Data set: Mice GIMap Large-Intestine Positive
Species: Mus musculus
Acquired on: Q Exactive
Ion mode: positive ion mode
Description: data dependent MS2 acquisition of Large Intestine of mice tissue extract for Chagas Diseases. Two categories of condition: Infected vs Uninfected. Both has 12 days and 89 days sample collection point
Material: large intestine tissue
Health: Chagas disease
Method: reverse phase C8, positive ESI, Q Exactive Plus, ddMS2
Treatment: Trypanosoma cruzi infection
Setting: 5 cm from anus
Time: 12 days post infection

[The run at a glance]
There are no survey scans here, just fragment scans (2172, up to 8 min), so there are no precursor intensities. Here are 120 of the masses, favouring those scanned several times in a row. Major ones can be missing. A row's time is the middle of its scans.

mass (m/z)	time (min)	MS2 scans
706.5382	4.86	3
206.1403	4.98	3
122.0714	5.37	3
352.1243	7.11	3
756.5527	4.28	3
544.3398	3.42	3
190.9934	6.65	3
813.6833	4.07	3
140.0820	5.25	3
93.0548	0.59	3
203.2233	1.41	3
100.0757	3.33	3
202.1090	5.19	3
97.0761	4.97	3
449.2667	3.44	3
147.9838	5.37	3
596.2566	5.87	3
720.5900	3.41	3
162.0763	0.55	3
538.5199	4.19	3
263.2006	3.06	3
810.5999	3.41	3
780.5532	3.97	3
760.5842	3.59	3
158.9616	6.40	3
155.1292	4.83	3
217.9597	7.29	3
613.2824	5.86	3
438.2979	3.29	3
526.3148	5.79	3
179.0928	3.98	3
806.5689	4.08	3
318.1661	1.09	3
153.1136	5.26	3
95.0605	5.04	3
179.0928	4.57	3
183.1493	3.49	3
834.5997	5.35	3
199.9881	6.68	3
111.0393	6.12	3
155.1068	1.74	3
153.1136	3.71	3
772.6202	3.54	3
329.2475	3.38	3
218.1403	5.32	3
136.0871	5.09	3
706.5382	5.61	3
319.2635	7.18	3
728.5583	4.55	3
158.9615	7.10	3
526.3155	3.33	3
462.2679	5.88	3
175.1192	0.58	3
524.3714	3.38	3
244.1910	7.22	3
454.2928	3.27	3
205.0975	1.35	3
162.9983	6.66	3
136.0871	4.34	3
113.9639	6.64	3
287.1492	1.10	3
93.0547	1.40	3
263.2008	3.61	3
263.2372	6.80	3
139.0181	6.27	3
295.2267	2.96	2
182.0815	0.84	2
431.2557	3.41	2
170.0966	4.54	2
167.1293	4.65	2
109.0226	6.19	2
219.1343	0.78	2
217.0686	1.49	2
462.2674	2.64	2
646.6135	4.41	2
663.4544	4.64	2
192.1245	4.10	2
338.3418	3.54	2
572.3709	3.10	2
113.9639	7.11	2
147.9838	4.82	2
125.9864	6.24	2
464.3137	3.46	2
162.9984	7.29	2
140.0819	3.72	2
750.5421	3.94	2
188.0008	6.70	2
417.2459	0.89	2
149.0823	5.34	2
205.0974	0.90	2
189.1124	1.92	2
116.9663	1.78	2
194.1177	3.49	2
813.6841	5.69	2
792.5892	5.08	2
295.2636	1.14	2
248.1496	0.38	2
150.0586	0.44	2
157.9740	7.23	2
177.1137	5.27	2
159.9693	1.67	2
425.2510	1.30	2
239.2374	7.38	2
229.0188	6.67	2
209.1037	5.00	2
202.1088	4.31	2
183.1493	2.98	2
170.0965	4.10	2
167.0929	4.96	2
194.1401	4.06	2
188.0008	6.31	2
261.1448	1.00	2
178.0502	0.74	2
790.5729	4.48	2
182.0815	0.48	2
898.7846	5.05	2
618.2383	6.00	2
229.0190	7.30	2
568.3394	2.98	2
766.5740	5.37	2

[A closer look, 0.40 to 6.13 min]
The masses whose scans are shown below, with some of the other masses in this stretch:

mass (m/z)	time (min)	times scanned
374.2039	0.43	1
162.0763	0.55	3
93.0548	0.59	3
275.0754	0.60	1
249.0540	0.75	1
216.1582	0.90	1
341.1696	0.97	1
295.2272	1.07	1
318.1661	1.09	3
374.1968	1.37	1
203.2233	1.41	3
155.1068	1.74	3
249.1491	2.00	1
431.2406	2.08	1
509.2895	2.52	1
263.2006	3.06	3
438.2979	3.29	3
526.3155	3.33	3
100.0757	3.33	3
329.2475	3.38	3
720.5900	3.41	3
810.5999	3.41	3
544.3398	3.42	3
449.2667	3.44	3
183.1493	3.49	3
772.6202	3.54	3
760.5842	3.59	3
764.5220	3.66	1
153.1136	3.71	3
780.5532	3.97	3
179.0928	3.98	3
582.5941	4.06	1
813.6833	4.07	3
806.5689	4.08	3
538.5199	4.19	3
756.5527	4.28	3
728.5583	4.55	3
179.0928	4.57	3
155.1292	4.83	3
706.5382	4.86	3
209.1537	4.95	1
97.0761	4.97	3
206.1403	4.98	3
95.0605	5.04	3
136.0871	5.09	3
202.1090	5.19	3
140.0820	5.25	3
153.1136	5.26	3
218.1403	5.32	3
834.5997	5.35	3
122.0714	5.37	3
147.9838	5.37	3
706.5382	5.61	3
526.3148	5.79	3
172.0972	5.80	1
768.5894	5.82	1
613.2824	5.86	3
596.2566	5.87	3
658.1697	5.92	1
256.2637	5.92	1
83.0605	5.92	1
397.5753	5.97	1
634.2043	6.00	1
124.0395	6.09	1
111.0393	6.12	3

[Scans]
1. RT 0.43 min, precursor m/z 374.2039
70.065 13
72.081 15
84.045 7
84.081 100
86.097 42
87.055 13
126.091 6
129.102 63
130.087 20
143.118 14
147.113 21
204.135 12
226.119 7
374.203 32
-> Likely formula C15H27N5O6 ([M+H]+, ion C15H28N5O6+). Estimated probability 0.84.
Peak assignments: 70.065 C4H8N+ | 72.081 C4H10N+ | 84.045 C4H6NO+ | 84.081 C5H10N+ | 86.097 C5H12N+ | 87.055 C3H7N2O+ | 126.091 C7H12NO+ | 129.102 C6H13N2O+ | 130.087 C6H12NO2+ | 143.118 C7H15N2O+ | 147.113 C6H15N2O2+ | 204.135 C8H18N3O3+ (C7H10N2O3 lost) | 226.119 C10H16N3O3+ (C5H12N2O3 lost) | 374.203 precursor

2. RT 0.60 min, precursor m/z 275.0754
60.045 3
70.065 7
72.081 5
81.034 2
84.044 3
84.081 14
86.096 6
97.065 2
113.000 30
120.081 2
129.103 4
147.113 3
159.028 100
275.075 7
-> Fragments with one fitting formula: 84.081 C5H10N+, 70.065 C4H8N+. No confident formula. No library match.

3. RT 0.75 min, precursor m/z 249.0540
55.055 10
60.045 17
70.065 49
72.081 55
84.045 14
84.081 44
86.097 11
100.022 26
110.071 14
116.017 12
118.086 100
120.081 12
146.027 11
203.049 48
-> Likely formula C8H12N2O5S ([M+H]+, ion C8H13N2O5S+). Estimated probability 0.87.
Candidates for C8H12N2O5S [M+H]+, with the chance of each: CC1(C(=O)O)NC(C(=O)NCC(=O)O)CS1 (in silico) 0.08 | O=C(O)CNC(=O)C1CSCC(C(=O)O)N1 (in silico) 0.06 | none of these 0.86
Peak assignments: 55.055 C4H7+ (C4H6N2O5S lost) | 60.045 C2H6NO+ (C6H7NO4S lost) | 70.065 C4H8N+ (C4H5NO5S lost) | 72.081 C4H10N+ (C4H3NO5S lost) | 84.045 C4H6NO+ (C4H7NO4S lost) | 84.081 C5H10N+ (C3H3NO5S lost) | 86.097 C5H12N+ (C3HNO5S lost) | 100.022 C4H6NS+ (C4H7NO5 lost) | 116.017 C4H6NOS+ (C4H7NO4 lost) | 118.086 C5H12NO2+ (C3HNO3S lost) | 120.081 C8H10N+ (H3NO5S lost) | 146.027 C5H8NO2S+ (C3H5NO3 lost) | 203.049 C7H11N2O3S+ (CH2O2 lost)

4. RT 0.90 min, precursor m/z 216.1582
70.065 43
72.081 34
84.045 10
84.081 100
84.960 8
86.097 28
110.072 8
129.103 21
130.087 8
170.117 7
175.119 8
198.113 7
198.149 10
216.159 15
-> Likely formula C11H21NO3 ([M+H]+, ion C11H22NO3+). Estimated probability 0.82.
Peak assignments: 70.065 C4H8N+ (C7H14O3 lost) | 72.081 C4H10N+ (C7H12O3 lost) | 84.045 C4H6NO+ (C7H16O2 lost) | 84.081 C5H10N+ (C6H12O3 lost) | 86.097 C5H12N+ (C6H10O3 lost) | 130.087 C6H12NO2+ (C5H10O lost) | 170.117 C9H16NO2+ (C2H6O lost) | 198.149 C11H20NO2+ (H2O lost) | 216.159 precursor

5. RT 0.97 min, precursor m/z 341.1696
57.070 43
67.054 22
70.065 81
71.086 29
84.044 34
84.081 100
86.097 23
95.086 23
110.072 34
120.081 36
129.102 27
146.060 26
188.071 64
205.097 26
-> Fragments with one fitting formula: 129.102 C6H13N2O+, 120.081 C8H10N+, 110.072 C5H8N3+, 95.086 C7H11+, 86.097 C5H12N+, 84.081 C5H10N+, 84.044 C4H6NO+, 71.086 C5H11+, 70.065 C4H8N+, 67.054 C5H7+, 57.070 C4H9+. No confident formula. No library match.

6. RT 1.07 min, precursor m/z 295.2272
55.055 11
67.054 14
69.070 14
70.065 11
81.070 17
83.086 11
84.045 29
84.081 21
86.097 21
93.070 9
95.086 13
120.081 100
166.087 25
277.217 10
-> Losses from the precursor: H2O to 277.217. Fragments with one fitting formula: 95.086 C7H11+, 93.070 C7H9+, 86.097 C5H12N+, 84.081 C5H10N+, 84.045 C4H6NO+, 83.086 C6H11+, 81.070 C6H9+, 70.065 C4H8N+, 69.070 C5H9+, 67.054 C5H7+, 55.055 C4H7+. No confident formula. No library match.

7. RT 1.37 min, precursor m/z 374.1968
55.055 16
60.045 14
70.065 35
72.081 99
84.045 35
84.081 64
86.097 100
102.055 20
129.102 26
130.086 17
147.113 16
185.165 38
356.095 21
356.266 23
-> Fragments with one fitting formula: 147.113 C6H15N2O2+, 130.086 C6H12NO2+, 129.102 C6H13N2O+, 102.055 C4H8NO2+, 86.097 C5H12N+, 84.081 C5H10N+, 84.045 C4H6NO+, 72.081 C4H10N+, 70.065 C4H8N+, 60.045 C2H6NO+, 55.055 C4H7+. No confident formula. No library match.

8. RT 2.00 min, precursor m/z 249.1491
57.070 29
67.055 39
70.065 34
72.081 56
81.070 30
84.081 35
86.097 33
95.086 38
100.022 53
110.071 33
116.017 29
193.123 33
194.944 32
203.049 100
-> Fragments with one fitting formula: 95.086 C7H11+, 86.097 C5H12N+, 84.081 C5H10N+, 81.070 C6H9+, 72.081 C4H10N+, 70.065 C4H8N+, 67.055 C5H7+, 57.070 C4H9+. No confident formula. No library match.

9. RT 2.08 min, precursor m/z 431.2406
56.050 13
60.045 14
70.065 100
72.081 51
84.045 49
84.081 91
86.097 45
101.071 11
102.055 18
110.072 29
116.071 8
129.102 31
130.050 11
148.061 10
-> Fragments with one fitting formula: 130.050 C5H8NO3+, 129.102 C6H13N2O+, 116.071 C5H10NO2+, 110.072 C5H8N3+, 102.055 C4H8NO2+, 101.071 C4H9N2O+, 86.097 C5H12N+, 84.081 C5H10N+, 84.045 C4H6NO+, 72.081 C4H10N+, 70.065 C4H8N+, 60.045 C2H6NO+, 56.050 C3H6N+. Ranked ion formulas (unconfirmed): C21H31N6O4+ 0.18. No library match.

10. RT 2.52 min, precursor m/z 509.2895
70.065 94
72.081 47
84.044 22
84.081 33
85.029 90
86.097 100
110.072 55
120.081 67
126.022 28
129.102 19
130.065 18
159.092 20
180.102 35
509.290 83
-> Likely formula C23H44N2O8S ([M+H]+, ion C23H45N2O8S+). This scan alone may not settle the call. Estimated probability 0.90.
Candidates for C23H44N2O8S [M+H]+, with the chance of each: C[N+](C)(C)CC(CC(=O)[O-])OC(=O)CCCCCCCCCCCCC(=O)NCCS(=O)(=O)O (in silico) 0.18 | none of these 0.82
Peak assignments: 70.065 C4H8N+ | 72.081 C4H10N+ | 84.044 C4H6NO+ | 84.081 C5H10N+ | 85.029 C4H5O2+ | 86.097 C5H12N+ | 120.081 C8H10N+ | 126.022 C2H8NO3S+ | 129.102 C6H13N2O+ | 130.065 C9H8N+ | 159.092 C10H11N2+ | 180.102 C10H14NO2+ | 509.290 precursor

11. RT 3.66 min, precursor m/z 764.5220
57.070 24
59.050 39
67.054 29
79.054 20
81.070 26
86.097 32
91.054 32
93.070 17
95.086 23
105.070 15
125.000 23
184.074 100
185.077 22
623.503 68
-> Ion formula probably C43H75NO8P+. Estimated probability 0.76.
Peak assignments: 57.070 C4H9+ | 59.050 C3H7O+ | 67.054 C5H7+ | 79.054 C6H7+ | 81.070 C6H9+ | 86.097 C5H12N+ | 91.054 C7H7+ | 93.070 C7H9+ | 95.086 C7H11+ | 105.070 C8H9+ | 125.000 C2H6O4P+ | 184.074 C5H15NO4P+ | 623.503 C41H67O4+ (C2H8NO4P lost)

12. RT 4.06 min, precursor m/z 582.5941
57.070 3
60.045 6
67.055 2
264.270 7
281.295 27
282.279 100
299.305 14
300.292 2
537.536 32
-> [M+NH4]+ of C36H72N2O2; a weak lead is N-[2-(hexadecanoylamino)ethyl]octadecanamide, CCCCCCCCCCCCCCCCCC(=O)NCCNC(=O)CCCCCCCCCCCCCCC or something close to it. Estimated probability 0.63.
Peak assignments: 60.045 C2H6NO+ | 264.270 C18H34N+ | 281.295 C18H37N2+ | 282.279 C18H36NO+ | 299.305 C18H39N2O+ | 537.536 C34H69N2O2+ (C2H7N lost)

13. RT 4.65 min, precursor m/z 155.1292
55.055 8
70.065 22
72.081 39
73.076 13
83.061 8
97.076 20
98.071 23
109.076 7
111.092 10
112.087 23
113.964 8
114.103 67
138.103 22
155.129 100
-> Composition C7H15N4+; not identified further. Estimated probability 0.99.
Peak assignments: 55.055 C4H7+ (C3H8N4 lost) | 70.065 C4H8N+ (C3H7N3 lost) | 72.081 C4H10N+ (C3H5N3 lost) | 73.076 C3H9N2+ (C4H6N2 lost) | 83.061 C4H7N2+ (C3H8N2 lost) | 97.076 C5H9N2+ (C2H6N2 lost) | 98.071 C4H8N3+ (C3H7N lost) | 109.076 C6H9N2+ (CH6N2 lost) | 111.092 C6H11N2+ (CH4N2 lost) | 112.087 C5H10N3+ (C2H5N lost) | 114.103 C5H12N3+ (C2H3N lost) | 138.103 C7H12N3+ (NH3 lost) | 155.129 precursor

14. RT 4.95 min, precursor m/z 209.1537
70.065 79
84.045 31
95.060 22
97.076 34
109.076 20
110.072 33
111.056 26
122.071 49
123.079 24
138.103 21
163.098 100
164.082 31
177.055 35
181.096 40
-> Fragments with one fitting formula: 138.103 C7H12N3+. No confident formula. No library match.

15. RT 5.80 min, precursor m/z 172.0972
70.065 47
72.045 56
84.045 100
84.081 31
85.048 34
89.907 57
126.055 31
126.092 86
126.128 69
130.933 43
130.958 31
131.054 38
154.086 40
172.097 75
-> Likely formula C8H13NO3 ([M+H]+, ion C8H14NO3+). Estimated probability 0.90.
Candidates, with the chance of each: diethadione, CCC1(CC)COC(=O)NC1=O as [M+H]+ 0.12 | 1,7.alpha.-Diepialexine, OCC1C(O)C(O)C2C(O)CCN12 as [M+H-H2O]+ 0.06 | none of these 0.82
Peak assignments: 70.065 C4H8N+ (C4H6O3 lost) | 72.045 C3H6NO+ (C5H8O2 lost) | 84.045 C4H6NO+ (C4H8O2 lost) | 84.081 C5H10N+ (C3H4O3 lost) | 126.055 C6H8NO2+ (C2H6O lost) | 126.092 C7H12NO+ (CH2O2 lost) | 154.086 C8H12NO2+ (H2O lost) | 172.097 precursor

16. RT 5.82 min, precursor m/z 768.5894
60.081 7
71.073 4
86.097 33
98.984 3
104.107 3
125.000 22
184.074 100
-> ether phosphatidylcholine; PC O-36:4; C44H82NO7P; [M+H]+.
Peak assignments: 60.081 C3H10N+ | 86.097 C5H12N+ | 125.000 C2H6O4P+ | 184.074 C5H15NO4P+

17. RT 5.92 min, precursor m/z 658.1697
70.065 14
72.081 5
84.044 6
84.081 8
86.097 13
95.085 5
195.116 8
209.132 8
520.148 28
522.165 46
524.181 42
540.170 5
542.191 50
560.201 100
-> Fragments with one fitting formula: 95.085 C7H11+, 86.097 C5H12N+, 84.081 C5H10N+, 84.044 C4H6NO+, 70.065 C4H8N+. No confident formula. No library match.

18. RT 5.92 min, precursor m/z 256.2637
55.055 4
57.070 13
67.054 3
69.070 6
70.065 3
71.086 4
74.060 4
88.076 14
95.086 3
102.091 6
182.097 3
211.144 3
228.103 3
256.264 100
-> C16H33NO, [M+H]+: Palmitamide or an isomer (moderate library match). CCCCCCCCCCCCCCCC(N)=O In shorthand, FA 16:0 amide. Branching and double-bond position are not determined by this spectrum.
Peak assignments: 55.055 C4H7+ | 57.070 C4H9+ (C12H25NO lost) | 67.054 C5H7+ | 69.070 C5H9+ (C11H25NO lost) | 71.086 C5H11+ (C11H23NO lost) | 74.060 C3H8NO+ (C13H26 lost) | 88.076 C4H10NO+ (C12H24 lost) | 95.086 C7H11+ | 102.091 C5H12NO+ (C11H22 lost) | 256.264 precursor

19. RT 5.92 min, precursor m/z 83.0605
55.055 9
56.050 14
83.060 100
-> Likely formula C4H6N2 ([M+H]+, ion C4H7N2+). Estimated probability 0.93.
Candidates for C4H6N2 [M+H]+, with the chance of each: Fomepizole, Cc1cn[nH]c1 0.22 | 4-methylimidazole, Cc1cnc[nH]1 0.05 | N-methylpyrazole, Cn1cccn1 0.04 | 5-methyl-1H-pyrazole, Cc1ccn[nH]1 0.03 | 1-Methylimidazole, Cn1ccnc1 0.03 | none of these 0.63
Peak assignments: 56.050 C3H6N+ (HCN lost) | 83.060 precursor

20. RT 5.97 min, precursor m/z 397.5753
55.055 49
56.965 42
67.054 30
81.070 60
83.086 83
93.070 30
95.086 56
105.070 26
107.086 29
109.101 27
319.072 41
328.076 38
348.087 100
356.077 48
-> Fragments with one fitting formula: 109.101 C8H13+, 107.086 C8H11+, 105.070 C8H9+, 95.086 C7H11+, 93.070 C7H9+, 83.086 C6H11+, 81.070 C6H9+, 67.054 C5H7+, 55.055 C4H7+. No confident formula. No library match.

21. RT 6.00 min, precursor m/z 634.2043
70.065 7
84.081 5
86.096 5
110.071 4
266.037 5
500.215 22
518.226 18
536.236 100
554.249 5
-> Fragments with one fitting formula: 86.096 C5H12N+, 84.081 C5H10N+, 70.065 C4H8N+. No confident formula. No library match.

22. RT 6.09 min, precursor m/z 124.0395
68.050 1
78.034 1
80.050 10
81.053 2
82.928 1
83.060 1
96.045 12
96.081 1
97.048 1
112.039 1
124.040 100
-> Composition C6H6NO2+; not identified further. Estimated probability 1.00. Likely class: Pyridines and derivatives.
Peak assignments: 68.050 C4H6N+ (C2O2 lost) | 78.034 C5H4N+ (CH2O2 lost) | 80.050 C5H6N+ (CO2 lost) | 96.045 C5H6NO+ (CO lost) | 124.040 precursor

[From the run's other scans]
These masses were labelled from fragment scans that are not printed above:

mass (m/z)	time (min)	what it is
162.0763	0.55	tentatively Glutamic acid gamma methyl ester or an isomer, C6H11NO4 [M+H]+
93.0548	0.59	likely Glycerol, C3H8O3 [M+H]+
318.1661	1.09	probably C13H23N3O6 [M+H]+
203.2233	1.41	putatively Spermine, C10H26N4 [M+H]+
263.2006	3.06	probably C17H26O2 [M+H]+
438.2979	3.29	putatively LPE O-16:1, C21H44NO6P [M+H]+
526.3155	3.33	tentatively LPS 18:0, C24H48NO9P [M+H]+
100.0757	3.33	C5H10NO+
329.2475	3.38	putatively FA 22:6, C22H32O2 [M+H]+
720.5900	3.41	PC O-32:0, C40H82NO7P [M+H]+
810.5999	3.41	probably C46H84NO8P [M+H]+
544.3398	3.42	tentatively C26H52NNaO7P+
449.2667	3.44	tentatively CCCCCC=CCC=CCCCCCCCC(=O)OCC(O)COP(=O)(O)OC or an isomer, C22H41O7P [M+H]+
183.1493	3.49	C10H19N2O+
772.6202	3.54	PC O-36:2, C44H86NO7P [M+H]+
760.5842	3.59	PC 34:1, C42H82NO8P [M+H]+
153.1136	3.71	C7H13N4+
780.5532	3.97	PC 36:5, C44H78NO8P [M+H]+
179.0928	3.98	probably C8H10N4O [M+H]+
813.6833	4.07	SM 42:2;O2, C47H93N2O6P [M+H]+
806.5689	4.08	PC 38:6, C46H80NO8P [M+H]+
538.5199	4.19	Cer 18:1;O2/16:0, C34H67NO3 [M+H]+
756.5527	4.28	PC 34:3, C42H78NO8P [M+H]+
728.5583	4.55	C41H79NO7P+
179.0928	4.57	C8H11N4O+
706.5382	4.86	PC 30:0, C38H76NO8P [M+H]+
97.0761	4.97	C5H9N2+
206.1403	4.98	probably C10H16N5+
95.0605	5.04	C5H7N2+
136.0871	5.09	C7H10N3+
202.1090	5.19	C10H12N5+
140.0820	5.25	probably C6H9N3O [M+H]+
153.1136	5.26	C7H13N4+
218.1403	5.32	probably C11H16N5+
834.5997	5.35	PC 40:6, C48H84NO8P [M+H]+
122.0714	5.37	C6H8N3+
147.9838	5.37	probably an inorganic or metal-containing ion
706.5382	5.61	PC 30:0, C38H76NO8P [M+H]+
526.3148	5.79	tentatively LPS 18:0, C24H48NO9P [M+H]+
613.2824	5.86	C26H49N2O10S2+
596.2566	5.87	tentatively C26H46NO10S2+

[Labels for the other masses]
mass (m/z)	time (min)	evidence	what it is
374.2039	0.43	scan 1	probably C15H27N5O6 [M+H]+
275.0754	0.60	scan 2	unknown
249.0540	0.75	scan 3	probably C8H12N2O5S [M+H]+
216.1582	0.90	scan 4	probably C11H21NO3 [M+H]+
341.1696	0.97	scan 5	unknown
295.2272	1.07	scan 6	unknown
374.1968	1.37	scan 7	unknown
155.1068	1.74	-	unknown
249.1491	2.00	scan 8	unknown
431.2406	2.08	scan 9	unknown
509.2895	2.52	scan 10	probably C23H44N2O8S [M+H]+
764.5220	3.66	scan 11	tentatively C43H75NO8P+
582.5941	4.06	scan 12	tentatively N-[2-(hexadecanoylamino)ethyl]octadecanamide or an isomer, C36H72N2O2 [M+NH4]+, usually a lab contaminant
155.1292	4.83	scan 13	C7H15N4+
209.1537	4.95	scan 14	unknown
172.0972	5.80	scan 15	probably C8H13NO3 [M+H]+
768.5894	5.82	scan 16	PC O-36:4, C44H82NO7P [M+H]+
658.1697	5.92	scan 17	unknown
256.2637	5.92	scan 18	tentatively Palmitamide or an isomer, C16H33NO [M+H]+, usually a lab contaminant
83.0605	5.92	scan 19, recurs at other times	probably C4H6N2 [M+H]+ (perhaps background, or a peak's tail)
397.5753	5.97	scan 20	unknown
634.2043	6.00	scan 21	unknown
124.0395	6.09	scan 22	C6H6NO2+
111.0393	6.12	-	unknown